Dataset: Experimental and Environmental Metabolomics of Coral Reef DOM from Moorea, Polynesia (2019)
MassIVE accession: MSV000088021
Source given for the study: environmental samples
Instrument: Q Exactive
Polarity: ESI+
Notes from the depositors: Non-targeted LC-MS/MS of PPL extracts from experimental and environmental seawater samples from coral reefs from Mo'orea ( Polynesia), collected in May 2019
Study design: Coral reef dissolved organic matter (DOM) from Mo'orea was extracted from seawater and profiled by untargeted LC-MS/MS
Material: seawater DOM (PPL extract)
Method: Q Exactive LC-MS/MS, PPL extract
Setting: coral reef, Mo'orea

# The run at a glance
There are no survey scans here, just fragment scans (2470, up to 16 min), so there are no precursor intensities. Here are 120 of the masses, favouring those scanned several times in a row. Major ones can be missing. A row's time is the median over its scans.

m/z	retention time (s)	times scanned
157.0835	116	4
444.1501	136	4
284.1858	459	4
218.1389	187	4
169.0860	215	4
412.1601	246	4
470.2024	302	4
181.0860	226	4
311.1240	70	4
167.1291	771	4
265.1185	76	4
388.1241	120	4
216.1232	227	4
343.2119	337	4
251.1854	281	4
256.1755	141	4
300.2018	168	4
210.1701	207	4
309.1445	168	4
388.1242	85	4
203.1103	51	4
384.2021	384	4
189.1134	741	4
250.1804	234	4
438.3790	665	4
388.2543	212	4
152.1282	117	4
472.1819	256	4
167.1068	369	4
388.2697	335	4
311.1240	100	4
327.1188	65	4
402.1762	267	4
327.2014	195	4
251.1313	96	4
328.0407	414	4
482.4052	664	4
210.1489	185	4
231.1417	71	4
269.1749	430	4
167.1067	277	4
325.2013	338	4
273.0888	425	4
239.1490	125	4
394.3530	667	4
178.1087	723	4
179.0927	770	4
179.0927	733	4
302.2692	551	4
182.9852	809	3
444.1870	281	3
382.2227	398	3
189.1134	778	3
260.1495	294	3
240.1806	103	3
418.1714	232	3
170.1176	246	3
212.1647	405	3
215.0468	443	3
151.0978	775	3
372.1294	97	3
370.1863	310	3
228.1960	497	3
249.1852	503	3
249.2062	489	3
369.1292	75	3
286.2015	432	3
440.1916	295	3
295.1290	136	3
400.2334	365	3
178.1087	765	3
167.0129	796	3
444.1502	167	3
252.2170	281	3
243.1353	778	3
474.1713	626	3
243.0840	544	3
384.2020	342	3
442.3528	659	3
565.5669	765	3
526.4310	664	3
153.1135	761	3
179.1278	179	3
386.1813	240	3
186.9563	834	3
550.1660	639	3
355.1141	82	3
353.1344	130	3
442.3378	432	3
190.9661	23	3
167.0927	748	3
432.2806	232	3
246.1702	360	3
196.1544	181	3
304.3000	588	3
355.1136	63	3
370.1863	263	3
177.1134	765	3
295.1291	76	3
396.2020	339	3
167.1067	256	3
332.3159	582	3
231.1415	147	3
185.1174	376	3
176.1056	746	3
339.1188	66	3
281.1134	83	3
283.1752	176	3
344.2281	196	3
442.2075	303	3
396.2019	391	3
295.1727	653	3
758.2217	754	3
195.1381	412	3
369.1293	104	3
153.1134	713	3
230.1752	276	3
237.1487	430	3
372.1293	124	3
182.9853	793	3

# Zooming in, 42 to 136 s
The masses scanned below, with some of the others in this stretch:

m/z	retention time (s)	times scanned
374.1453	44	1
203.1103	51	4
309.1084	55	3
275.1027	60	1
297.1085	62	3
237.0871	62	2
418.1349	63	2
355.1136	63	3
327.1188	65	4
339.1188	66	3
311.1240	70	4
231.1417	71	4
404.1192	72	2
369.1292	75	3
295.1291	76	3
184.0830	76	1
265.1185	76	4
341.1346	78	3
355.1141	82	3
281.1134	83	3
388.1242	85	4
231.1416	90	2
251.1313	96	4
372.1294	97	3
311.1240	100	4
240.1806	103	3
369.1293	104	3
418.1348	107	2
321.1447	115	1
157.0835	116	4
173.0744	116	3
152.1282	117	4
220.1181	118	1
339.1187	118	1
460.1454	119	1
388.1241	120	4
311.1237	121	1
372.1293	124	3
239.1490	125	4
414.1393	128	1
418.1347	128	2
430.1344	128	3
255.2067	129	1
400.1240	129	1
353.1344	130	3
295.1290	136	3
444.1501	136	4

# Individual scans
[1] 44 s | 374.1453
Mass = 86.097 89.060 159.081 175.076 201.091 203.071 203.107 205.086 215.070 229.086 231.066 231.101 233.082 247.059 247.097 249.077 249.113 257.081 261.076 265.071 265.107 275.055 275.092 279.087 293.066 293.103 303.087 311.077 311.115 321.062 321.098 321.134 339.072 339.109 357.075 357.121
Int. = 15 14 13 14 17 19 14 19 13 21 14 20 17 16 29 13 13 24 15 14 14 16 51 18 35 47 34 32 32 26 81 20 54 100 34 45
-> Likely formula C16H20O9 ([M+NH4]+, ion C16H24NO9+).
Fragment ions: m/z 89.060 C4H9O2+ | m/z 159.081 C11H11O+ | m/z 175.076 C11H11O2+ | m/z 201.091 C13H13O2+ | m/z 203.071 C12H11O3+ | m/z 203.107 C13H15O2+ | m/z 205.086 C12H13O3+ | m/z 215.070 C13H11O3+ | m/z 229.086 C14H13O3+ | m/z 231.066 C13H11O4+ | m/z 231.101 C14H15O3+ | m/z 233.082 C13H13O4+ | m/z 247.097 C14H15O4+ | m/z 249.077 C13H13O5+ | m/z 257.081 C15H13O4+ | m/z 261.076 C14H13O5+ | m/z 265.071 C13H13O6+ | m/z 265.107 C14H17O5+ | m/z 275.055 C14H11O6+ | m/z 275.092 C15H15O5+ | m/z 279.087 C14H15O6+ | m/z 293.066 C14H13O7+ | m/z 293.103 C15H17O6+ | m/z 303.087 C16H15O6+ | m/z 311.077 C14H15O8+ | m/z 321.098 C16H17O7+ (2 H2O + NH3 lost)

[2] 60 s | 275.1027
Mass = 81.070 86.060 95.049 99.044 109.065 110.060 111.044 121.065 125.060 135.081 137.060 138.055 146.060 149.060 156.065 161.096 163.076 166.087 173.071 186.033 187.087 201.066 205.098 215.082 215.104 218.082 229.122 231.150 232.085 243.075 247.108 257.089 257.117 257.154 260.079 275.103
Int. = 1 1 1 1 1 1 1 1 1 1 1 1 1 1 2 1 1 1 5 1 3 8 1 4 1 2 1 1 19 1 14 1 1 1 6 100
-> Ion formula C14H15N2O4+; adduct and structure open.
Fragment ions: m/z 81.070 C6H9+ | m/z 86.060 C4H8NO+ | m/z 95.049 C6H7O+ | m/z 109.065 C7H9O+ | m/z 111.044 C6H7O2+ | m/z 125.060 C7H9O2+ | m/z 135.081 C9H11O+ | m/z 138.055 C7H8NO2+ | m/z 156.065 C7H10NO3+ | m/z 166.087 C9H12NO2+ | m/z 173.071 C10H9N2O+ | m/z 187.087 C11H11N2O+ (C3H4O3 lost) | m/z 201.066 C11H9N2O2+ (C3H6O2 lost) | m/z 215.082 C12H11N2O2+ (C2H4O2 lost) | m/z 218.082 C12H12NO3+ (C2H3NO lost) | m/z 232.085 C12H12N2O3+• | m/z 247.108 C13H15N2O3+ (CO lost) | m/z 260.079 C13H12N2O4+• | m/z 275.103 C14H15N2O4+ precursor

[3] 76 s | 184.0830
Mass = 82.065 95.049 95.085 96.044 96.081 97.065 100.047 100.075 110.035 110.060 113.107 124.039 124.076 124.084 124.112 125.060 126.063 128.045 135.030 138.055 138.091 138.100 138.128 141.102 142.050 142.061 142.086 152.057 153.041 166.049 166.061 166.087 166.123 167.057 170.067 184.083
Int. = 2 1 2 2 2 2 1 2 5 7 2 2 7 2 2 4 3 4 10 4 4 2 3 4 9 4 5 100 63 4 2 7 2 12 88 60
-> Likely formula C6H9N5O2 ([M+H]+, ion C6H10N5O2+).
Fragment ions: m/z 110.035 C4H4N3O+ (C2H6N2O lost) | m/z 128.045 C4H6N3O2+ (C2H4N2 lost) | m/z 135.030 C5H3N4O+ | m/z 142.061 C5H8N3O2+ (CH2N2 lost) | m/z 152.057 C5H6N5O+ (CH4O lost) | m/z 153.041 C5H5N4O2+ (CH5N lost) | m/z 167.057 C6H7N4O2+ (NH3 lost) | m/z 170.067 C5H8N5O2+ (CH2 lost) | m/z 184.083 C6H10N5O2+ precursor

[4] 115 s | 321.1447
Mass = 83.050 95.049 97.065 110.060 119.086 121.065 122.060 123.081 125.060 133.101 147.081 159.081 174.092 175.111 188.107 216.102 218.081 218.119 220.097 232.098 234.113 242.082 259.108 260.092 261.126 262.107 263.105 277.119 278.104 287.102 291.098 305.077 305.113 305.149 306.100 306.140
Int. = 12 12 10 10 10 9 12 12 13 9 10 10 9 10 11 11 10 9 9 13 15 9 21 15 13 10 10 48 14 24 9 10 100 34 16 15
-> Ion formula C16H21N2O5+; adduct and structure open. A better scan would help confirm this.
Fragment ions: m/z 83.050 C5H7O+ | m/z 95.049 C6H7O+ | m/z 97.065 C6H9O+ | m/z 110.060 C6H8NO+ | m/z 119.086 C9H11+ | m/z 121.065 C8H9O+ | m/z 122.060 C7H8NO+ | m/z 123.081 C8H11O+ | m/z 125.060 C7H9O2+ | m/z 133.101 C10H13+ | m/z 147.081 C10H11O+ | m/z 159.081 C11H11O+ | m/z 174.092 C11H12NO+ | m/z 175.111 C12H15O+ | m/z 188.107 C12H14NO+ | m/z 216.102 C13H14NO2+ | m/z 218.081 C12H12NO3+ | m/z 220.097 C12H14NO3+ | m/z 232.098 C13H14NO3+ (C3H7NO2 lost) | m/z 234.113 C13H16NO3+ (C3H5NO2 lost) | m/z 242.082 C14H12NO3+ | m/z 259.108 C14H15N2O3+ (C2H6O2 lost) | m/z 260.092 C14H14NO4+ (C2H7NO lost) | m/z 262.107 C14H16NO4+ (C2H5NO lost) | m/z 277.119 C14H17N2O4+ (C2H4O lost) | m/z 278.104 C14H16NO5+ (C2H5N lost) | m/z 287.102 C15H15N2O4+ | m/z 291.098 C14H15N2O5+ (C2H6 lost) | m/z 305.113 C15H17N2O5+ (CH4 lost)

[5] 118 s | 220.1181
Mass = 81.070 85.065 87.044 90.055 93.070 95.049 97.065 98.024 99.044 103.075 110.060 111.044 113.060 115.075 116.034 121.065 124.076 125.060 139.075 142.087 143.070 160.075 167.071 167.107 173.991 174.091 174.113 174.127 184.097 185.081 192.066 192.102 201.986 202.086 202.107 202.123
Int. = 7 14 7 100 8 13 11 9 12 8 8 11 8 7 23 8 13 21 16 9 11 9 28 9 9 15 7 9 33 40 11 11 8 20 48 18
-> Likely pantothenic acid, CC(C)(CO)C(O)C(=O)NCCC(=O)O (C9H17NO5, [M+H]+).
Fragment ions: m/z 81.070 C6H9+ | m/z 85.065 C5H9O+ | m/z 87.044 C4H7O2+ | m/z 90.055 C3H8NO2+ | m/z 93.070 C7H9+ | m/z 95.049 C6H7O+ | m/z 97.065 C6H9O+ | m/z 98.024 C4H4NO2+ | m/z 99.044 C5H7O2+ | m/z 103.075 C5H11O2+ (piece *C(O)C(C)(C)CO) | m/z 110.060 C6H8NO+ | m/z 111.044 C6H7O2+ | m/z 113.060 C6H9O2+ | m/z 115.075 C6H11O2+ | m/z 116.034 C4H6NO3+ (piece *C(=O)NCCC(=O)O) | m/z 121.065 C8H9O+ | m/z 124.076 C7H10NO+ | m/z 125.060 C7H9O2+ | m/z 139.075 C8H11O2+ | m/z 142.087 C7H12NO2+ (C2H6O3 lost) | m/z 143.070 C7H11O3+ (C2H7NO2 lost) | m/z 167.071 C9H11O3+ (2 H2O + NH3 lost) | m/z 174.113 C8H16NO3+ (CH2O2 lost) | m/z 184.097 C9H14NO3+ (2 H2O lost) | m/z 185.081 C9H13O4+ (H2O + NH3 lost) | m/z 202.107 C9H16NO4+ (H2O lost)
Structure candidates for C9H17NO5 [M+H]+, most likely first: 79% pantothenic acid, CC(C)(CO)C(O)C(=O)NCCC(=O)O | 4% 3-[(2,4-dihydroxy-4-methylpentanoyl)amino]propanoic acid, CC(C)(O)CC(O)C(=O)NCCC(=O)O | 3% 3-[(3,5-dihydroxy-3-methylpentanoyl)amino]propanoic acid, CC(O)(CCO)CC(=O)NCCC(=O)O | 14% something else

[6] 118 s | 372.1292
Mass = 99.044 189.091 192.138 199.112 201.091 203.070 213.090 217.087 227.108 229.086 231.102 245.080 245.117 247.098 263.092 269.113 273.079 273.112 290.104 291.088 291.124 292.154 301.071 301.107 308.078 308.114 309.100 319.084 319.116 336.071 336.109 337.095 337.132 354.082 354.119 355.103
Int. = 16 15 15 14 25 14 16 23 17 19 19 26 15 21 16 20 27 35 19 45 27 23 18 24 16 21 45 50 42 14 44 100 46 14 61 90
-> Ion formula C16H22NO9+; adduct and structure open.

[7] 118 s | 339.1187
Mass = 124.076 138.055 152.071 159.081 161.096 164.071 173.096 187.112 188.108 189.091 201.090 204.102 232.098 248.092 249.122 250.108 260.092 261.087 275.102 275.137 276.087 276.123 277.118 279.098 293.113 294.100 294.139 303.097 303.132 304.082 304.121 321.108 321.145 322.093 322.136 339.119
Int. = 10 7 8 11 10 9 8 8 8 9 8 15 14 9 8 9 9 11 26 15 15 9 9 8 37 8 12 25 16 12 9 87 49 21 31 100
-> Likely formula C15H18N2O7 ([M+H]+, ion C15H19N2O7+).
Fragment ions: m/z 124.076 C7H10NO+ | m/z 138.055 C7H8NO2+ | m/z 152.071 C8H10NO2+ | m/z 159.081 C11H11O+ | m/z 161.096 C11H13O+ | m/z 164.071 C9H10NO2+ | m/z 173.096 C12H13O+ | m/z 187.112 C13H15O+ | m/z 188.108 C12H14NO+ | m/z 189.091 C12H13O2+ | m/z 204.102 C12H14NO2+ | m/z 232.098 C13H14NO3+ | m/z 248.092 C13H14NO4+ (C2H5NO3 lost) | m/z 250.108 C13H16NO4+ (C2H3NO3 lost) | m/z 260.092 C14H14NO4+ (CH5NO3 lost) | m/z 261.087 C13H13N2O4+ (C2H6O3 lost) | m/z 276.087 C14H14NO5+ (CH5NO2 lost) | m/z 277.118 C14H17N2O4+ (CH2O3 lost) | m/z 279.098 C13H15N2O5+ (C2H4O2 lost) | m/z 293.113 C14H17N2O5+ (CH2O2 lost) | m/z 303.097 C15H15N2O5+ (2 H2O lost) | m/z 304.082 C15H14NO6+ (H2O + NH3 lost) | m/z 321.108 C15H17N2O6+ (H2O lost) | m/z 339.119 C15H19N2O7+ precursor

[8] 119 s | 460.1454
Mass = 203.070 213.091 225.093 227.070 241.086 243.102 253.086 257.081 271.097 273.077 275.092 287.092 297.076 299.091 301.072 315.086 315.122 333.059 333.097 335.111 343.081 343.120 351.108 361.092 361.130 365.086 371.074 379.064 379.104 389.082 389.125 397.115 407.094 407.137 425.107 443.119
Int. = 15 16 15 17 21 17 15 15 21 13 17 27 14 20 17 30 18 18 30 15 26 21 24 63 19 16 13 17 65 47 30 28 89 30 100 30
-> Likely formula C19H22O12 ([M+NH4]+, ion C19H26NO12+). A better scan would help confirm this.
Fragment ions: m/z 203.070 C12H11O3+ | m/z 213.091 C14H13O2+ | m/z 227.070 C14H11O3+ | m/z 241.086 C15H13O3+ | m/z 243.102 C15H15O3+ | m/z 253.086 C16H13O3+ | m/z 271.097 C16H15O4+ | m/z 275.092 C15H15O5+ | m/z 287.092 C16H15O5+ | m/z 297.076 C17H13O5+ | m/z 299.091 C17H15O5+ | m/z 301.072 C16H13O6+ | m/z 315.086 C17H15O6+ | m/z 315.122 C18H19O5+ | m/z 333.097 C17H17O7+ | m/z 343.081 C18H15O7+ | m/z 351.108 C17H19O8+ | m/z 361.092 C18H17O8+ | m/z 365.086 C17H17O9+ | m/z 379.104 C18H19O9+ | m/z 425.107 C19H21O11+ (H2O + NH3 lost) | m/z 443.119 C19H23O12+ (NH3 lost)

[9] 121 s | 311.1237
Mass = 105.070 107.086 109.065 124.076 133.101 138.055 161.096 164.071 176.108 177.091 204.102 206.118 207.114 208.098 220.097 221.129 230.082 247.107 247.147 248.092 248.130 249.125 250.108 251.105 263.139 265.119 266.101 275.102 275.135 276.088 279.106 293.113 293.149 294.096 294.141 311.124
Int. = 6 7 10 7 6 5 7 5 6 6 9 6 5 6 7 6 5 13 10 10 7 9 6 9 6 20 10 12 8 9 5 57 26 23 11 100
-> Likely formula C14H18N2O6 ([M+H]+, ion C14H19N2O6+).
Fragment ions: m/z 105.070 C8H9+ | m/z 107.086 C8H11+ | m/z 109.065 C7H9O+ | m/z 124.076 C7H10NO+ | m/z 133.101 C10H13+ | m/z 138.055 C7H8NO2+ | m/z 161.096 C11H13O+ | m/z 164.071 C9H10NO2+ | m/z 176.108 C11H14NO+ | m/z 177.091 C11H13O2+ | m/z 204.102 C12H14NO2+ | m/z 206.118 C12H16NO2+ | m/z 207.114 C11H15N2O2+ | m/z 208.098 C11H14NO3+ | m/z 220.097 C12H14NO3+ (C2H5NO3 lost) | m/z 221.129 C12H17N2O2+ (C2H2O4 lost) | m/z 230.082 C13H12NO3+ | m/z 247.107 C13H15N2O3+ (CH2O2 + H2O lost) | m/z 248.092 C13H14NO4+ (CH5NO2 lost) | m/z 250.108 C13H16NO4+ (CH3NO2 lost) | m/z 265.119 C13H17N2O4+ (CH2O2 lost) | m/z 275.102 C14H15N2O4+ (2 H2O lost) | m/z 293.113 C14H17N2O5+ (H2O lost) | m/z 311.124 C14H19N2O6+ precursor

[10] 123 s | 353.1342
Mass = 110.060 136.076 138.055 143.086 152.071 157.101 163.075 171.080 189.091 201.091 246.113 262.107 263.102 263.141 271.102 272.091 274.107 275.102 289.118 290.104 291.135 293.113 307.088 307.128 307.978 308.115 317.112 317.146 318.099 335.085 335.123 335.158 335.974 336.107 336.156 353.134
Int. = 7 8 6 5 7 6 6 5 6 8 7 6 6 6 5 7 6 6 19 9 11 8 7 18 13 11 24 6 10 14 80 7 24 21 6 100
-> Ion formula probably C16H21N2O7+.

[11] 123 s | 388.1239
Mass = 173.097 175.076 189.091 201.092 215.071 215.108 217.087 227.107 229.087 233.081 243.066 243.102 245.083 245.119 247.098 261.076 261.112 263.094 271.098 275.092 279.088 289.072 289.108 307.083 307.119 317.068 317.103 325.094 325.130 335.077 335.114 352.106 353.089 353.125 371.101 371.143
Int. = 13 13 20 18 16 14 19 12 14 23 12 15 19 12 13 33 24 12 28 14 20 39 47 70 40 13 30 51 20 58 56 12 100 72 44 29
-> Likely formula C16H18O10 ([M+NH4]+, ion C16H22NO10+).

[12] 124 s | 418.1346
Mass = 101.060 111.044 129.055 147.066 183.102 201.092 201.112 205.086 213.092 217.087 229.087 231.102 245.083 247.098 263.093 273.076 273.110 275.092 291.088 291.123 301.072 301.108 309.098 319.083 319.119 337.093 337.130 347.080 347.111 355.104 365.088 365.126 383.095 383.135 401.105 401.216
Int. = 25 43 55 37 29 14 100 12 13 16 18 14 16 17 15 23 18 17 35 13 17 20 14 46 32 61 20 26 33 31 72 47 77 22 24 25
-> Likely formula C17H20O11 ([M+NH4]+, ion C17H24NO11+).

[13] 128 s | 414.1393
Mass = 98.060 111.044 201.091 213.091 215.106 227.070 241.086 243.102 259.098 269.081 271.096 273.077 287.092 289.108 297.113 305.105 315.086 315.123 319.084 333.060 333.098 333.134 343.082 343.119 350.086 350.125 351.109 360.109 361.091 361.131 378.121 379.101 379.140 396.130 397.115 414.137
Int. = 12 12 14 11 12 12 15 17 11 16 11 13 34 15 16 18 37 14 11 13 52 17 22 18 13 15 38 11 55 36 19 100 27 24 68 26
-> Ion formula C18H24NO10+; adduct and structure open.

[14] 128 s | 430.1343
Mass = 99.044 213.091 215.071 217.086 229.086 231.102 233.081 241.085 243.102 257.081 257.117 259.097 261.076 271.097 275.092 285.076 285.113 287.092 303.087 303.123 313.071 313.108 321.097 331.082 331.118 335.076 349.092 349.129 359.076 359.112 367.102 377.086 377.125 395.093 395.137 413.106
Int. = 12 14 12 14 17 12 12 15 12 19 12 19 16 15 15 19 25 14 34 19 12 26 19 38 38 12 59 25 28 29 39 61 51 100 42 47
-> Likely formula C18H20O11 ([M+NH4]+, ion C18H24NO11+).
Fragment ions: m/z 99.044 C5H7O2+ | m/z 213.091 C14H13O2+ | m/z 215.071 C13H11O3+ | m/z 217.086 C13H13O3+ | m/z 229.086 C14H13O3+ | m/z 231.102 C14H15O3+ | m/z 233.081 C13H13O4+ | m/z 241.085 C15H13O3+ | m/z 243.102 C15H15O3+ | m/z 257.081 C15H13O4+ | m/z 257.117 C16H17O3+ | m/z 259.097 C15H15O4+ | m/z 261.076 C14H13O5+ | m/z 271.097 C16H15O4+ | m/z 275.092 C15H15O5+ | m/z 285.076 C16H13O5+ | m/z 285.113 C17H17O4+ | m/z 287.092 C16H15O5+ | m/z 303.087 C16H15O6+ | m/z 303.123 C17H19O5+ | m/z 313.071 C17H13O6+ | m/z 321.097 C16H17O7+ | m/z 331.082 C17H15O7+ | m/z 335.076 C16H15O8+ | m/z 349.092 C17H17O8+ | m/z 359.076 C18H15O8+ | m/z 367.102 C17H19O9+ (CH5NO2 lost) | m/z 377.086 C18H17O9+ (2 H2O + NH3 lost)

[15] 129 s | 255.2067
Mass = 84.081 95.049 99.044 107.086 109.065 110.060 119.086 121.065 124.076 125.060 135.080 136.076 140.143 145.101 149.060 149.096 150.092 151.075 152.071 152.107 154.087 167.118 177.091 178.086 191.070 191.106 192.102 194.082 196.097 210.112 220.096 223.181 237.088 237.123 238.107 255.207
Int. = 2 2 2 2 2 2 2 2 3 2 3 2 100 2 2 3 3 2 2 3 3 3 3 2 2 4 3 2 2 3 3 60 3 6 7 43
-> Ion formula probably C14H27N2O2+.
Fragment ions: m/z 140.143 C9H18N+ | m/z 223.181 C13H23N2O+ (CH4O lost) | m/z 255.207 C14H27N2O2+ precursor

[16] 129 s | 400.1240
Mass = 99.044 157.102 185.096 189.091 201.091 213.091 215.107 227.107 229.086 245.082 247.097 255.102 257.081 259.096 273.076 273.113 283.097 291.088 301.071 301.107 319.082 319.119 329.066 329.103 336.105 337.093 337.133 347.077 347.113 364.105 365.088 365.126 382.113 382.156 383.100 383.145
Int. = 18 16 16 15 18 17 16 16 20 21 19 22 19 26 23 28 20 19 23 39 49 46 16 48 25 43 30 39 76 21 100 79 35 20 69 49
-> Ion formula probably C17H22NO10+.
Fragment ions: m/z 99.044 C5H7O2+ | m/z 157.102 C12H13+ | m/z 185.096 C13H13O+ | m/z 189.091 C12H13O2+ | m/z 201.091 C13H13O2+ | m/z 213.091 C14H13O2+ | m/z 215.107 C14H15O2+ | m/z 227.107 C15H15O2+ | m/z 229.086 C14H13O3+ | m/z 245.082 C14H13O4+ | m/z 247.097 C14H15O4+ | m/z 255.102 C16H15O3+ | m/z 257.081 C15H13O4+ | m/z 259.096 C15H15O4+ | m/z 273.076 C15H13O5+ | m/z 273.113 C16H17O4+ | m/z 301.071 C16H13O6+ | m/z 319.082 C16H15O7+ | m/z 329.066 C17H13O7+ | m/z 336.105 C13H20O10+• | m/z 347.077 C17H15O8+ (2 H2O + NH3 lost) | m/z 365.088 C17H17O9+ (H2O + NH3 lost) | m/z 382.113 C17H20NO9+ (H2O lost)

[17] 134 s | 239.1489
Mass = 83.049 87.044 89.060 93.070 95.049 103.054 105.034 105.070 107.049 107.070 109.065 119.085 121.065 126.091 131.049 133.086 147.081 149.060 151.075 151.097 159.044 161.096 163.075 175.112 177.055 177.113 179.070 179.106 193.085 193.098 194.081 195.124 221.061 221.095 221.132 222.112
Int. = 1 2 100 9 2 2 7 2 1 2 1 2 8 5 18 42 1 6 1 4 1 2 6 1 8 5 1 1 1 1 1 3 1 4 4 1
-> [M+H]+ of C10H22O6; a weak lead is pentaethylene glycol, OCCOCCOCCOCCOCCO or something close to it.
Fragment ions: m/z 89.060 C4H9O2+ | m/z 93.070 C7H9+ | m/z 105.034 C7H5O+ | m/z 121.065 C8H9O+ | m/z 133.086 C6H13O3+ | m/z 151.097 C6H15O4+ (C4H8O2 lost) | m/z 177.113 C8H17O4+ (C2H6O2 lost)
Structure candidates for C10H22O6 [M+H]+, most likely first: 43% pentaethylene glycol, OCCOCCOCCOCCOCCO | 57% something else

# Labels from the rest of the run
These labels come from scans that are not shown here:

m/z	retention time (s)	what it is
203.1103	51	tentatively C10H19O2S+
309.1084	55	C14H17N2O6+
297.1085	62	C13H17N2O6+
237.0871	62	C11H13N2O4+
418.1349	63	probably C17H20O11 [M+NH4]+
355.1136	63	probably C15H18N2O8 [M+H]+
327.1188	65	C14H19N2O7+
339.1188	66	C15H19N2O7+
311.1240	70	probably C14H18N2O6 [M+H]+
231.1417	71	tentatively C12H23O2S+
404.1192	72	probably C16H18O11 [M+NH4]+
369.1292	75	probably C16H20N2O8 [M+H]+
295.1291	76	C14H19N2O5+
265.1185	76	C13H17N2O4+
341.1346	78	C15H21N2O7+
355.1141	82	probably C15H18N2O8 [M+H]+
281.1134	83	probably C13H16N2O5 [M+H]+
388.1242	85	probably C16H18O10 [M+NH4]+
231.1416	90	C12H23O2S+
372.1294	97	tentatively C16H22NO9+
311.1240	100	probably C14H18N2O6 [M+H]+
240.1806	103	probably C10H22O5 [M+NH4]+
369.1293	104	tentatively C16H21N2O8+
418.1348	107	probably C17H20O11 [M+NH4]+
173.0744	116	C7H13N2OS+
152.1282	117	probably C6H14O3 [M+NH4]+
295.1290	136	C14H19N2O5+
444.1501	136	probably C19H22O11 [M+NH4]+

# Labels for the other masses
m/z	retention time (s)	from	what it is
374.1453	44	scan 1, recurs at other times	probably C16H20O9 [M+NH4]+ (perhaps background, or a peak's tail)
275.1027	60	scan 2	C14H15N2O4+
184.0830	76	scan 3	probably C6H9N5O2 [M+H]+
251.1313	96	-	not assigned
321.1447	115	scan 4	probably C16H21N2O5+
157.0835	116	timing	probably [M+Na]+ of the molecule that gives 152.1282 (C6H14O3)
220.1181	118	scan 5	likely pantothenic acid, C9H17NO5 [M+H]+
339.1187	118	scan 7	probably C15H18N2O7 [M+H]+
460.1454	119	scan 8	probably C19H22O12 [M+NH4]+
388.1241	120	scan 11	probably C16H18O10 [M+NH4]+
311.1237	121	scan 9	probably C14H18N2O6 [M+H]+
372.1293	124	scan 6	probably C16H22NO9+
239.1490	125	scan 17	tentatively pentaethylene glycol or an isomer, C10H22O6 [M+H]+, usually a lab contaminant
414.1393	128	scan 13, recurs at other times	probably C18H24NO10+ (perhaps background, or a peak's tail)
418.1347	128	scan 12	probably C17H20O11 [M+NH4]+
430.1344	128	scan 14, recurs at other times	probably C18H20O11 [M+NH4]+ (perhaps background, or a peak's tail)
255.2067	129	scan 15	tentatively C14H27N2O2+
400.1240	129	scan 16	tentatively C17H22NO10+
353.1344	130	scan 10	tentatively C16H21N2O7+

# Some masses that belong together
- At 117 s, 2 masses probably come from one molecule, C6H14O3: 152.1282 [M+NH4]+ and 157.0835 [M+Na]+.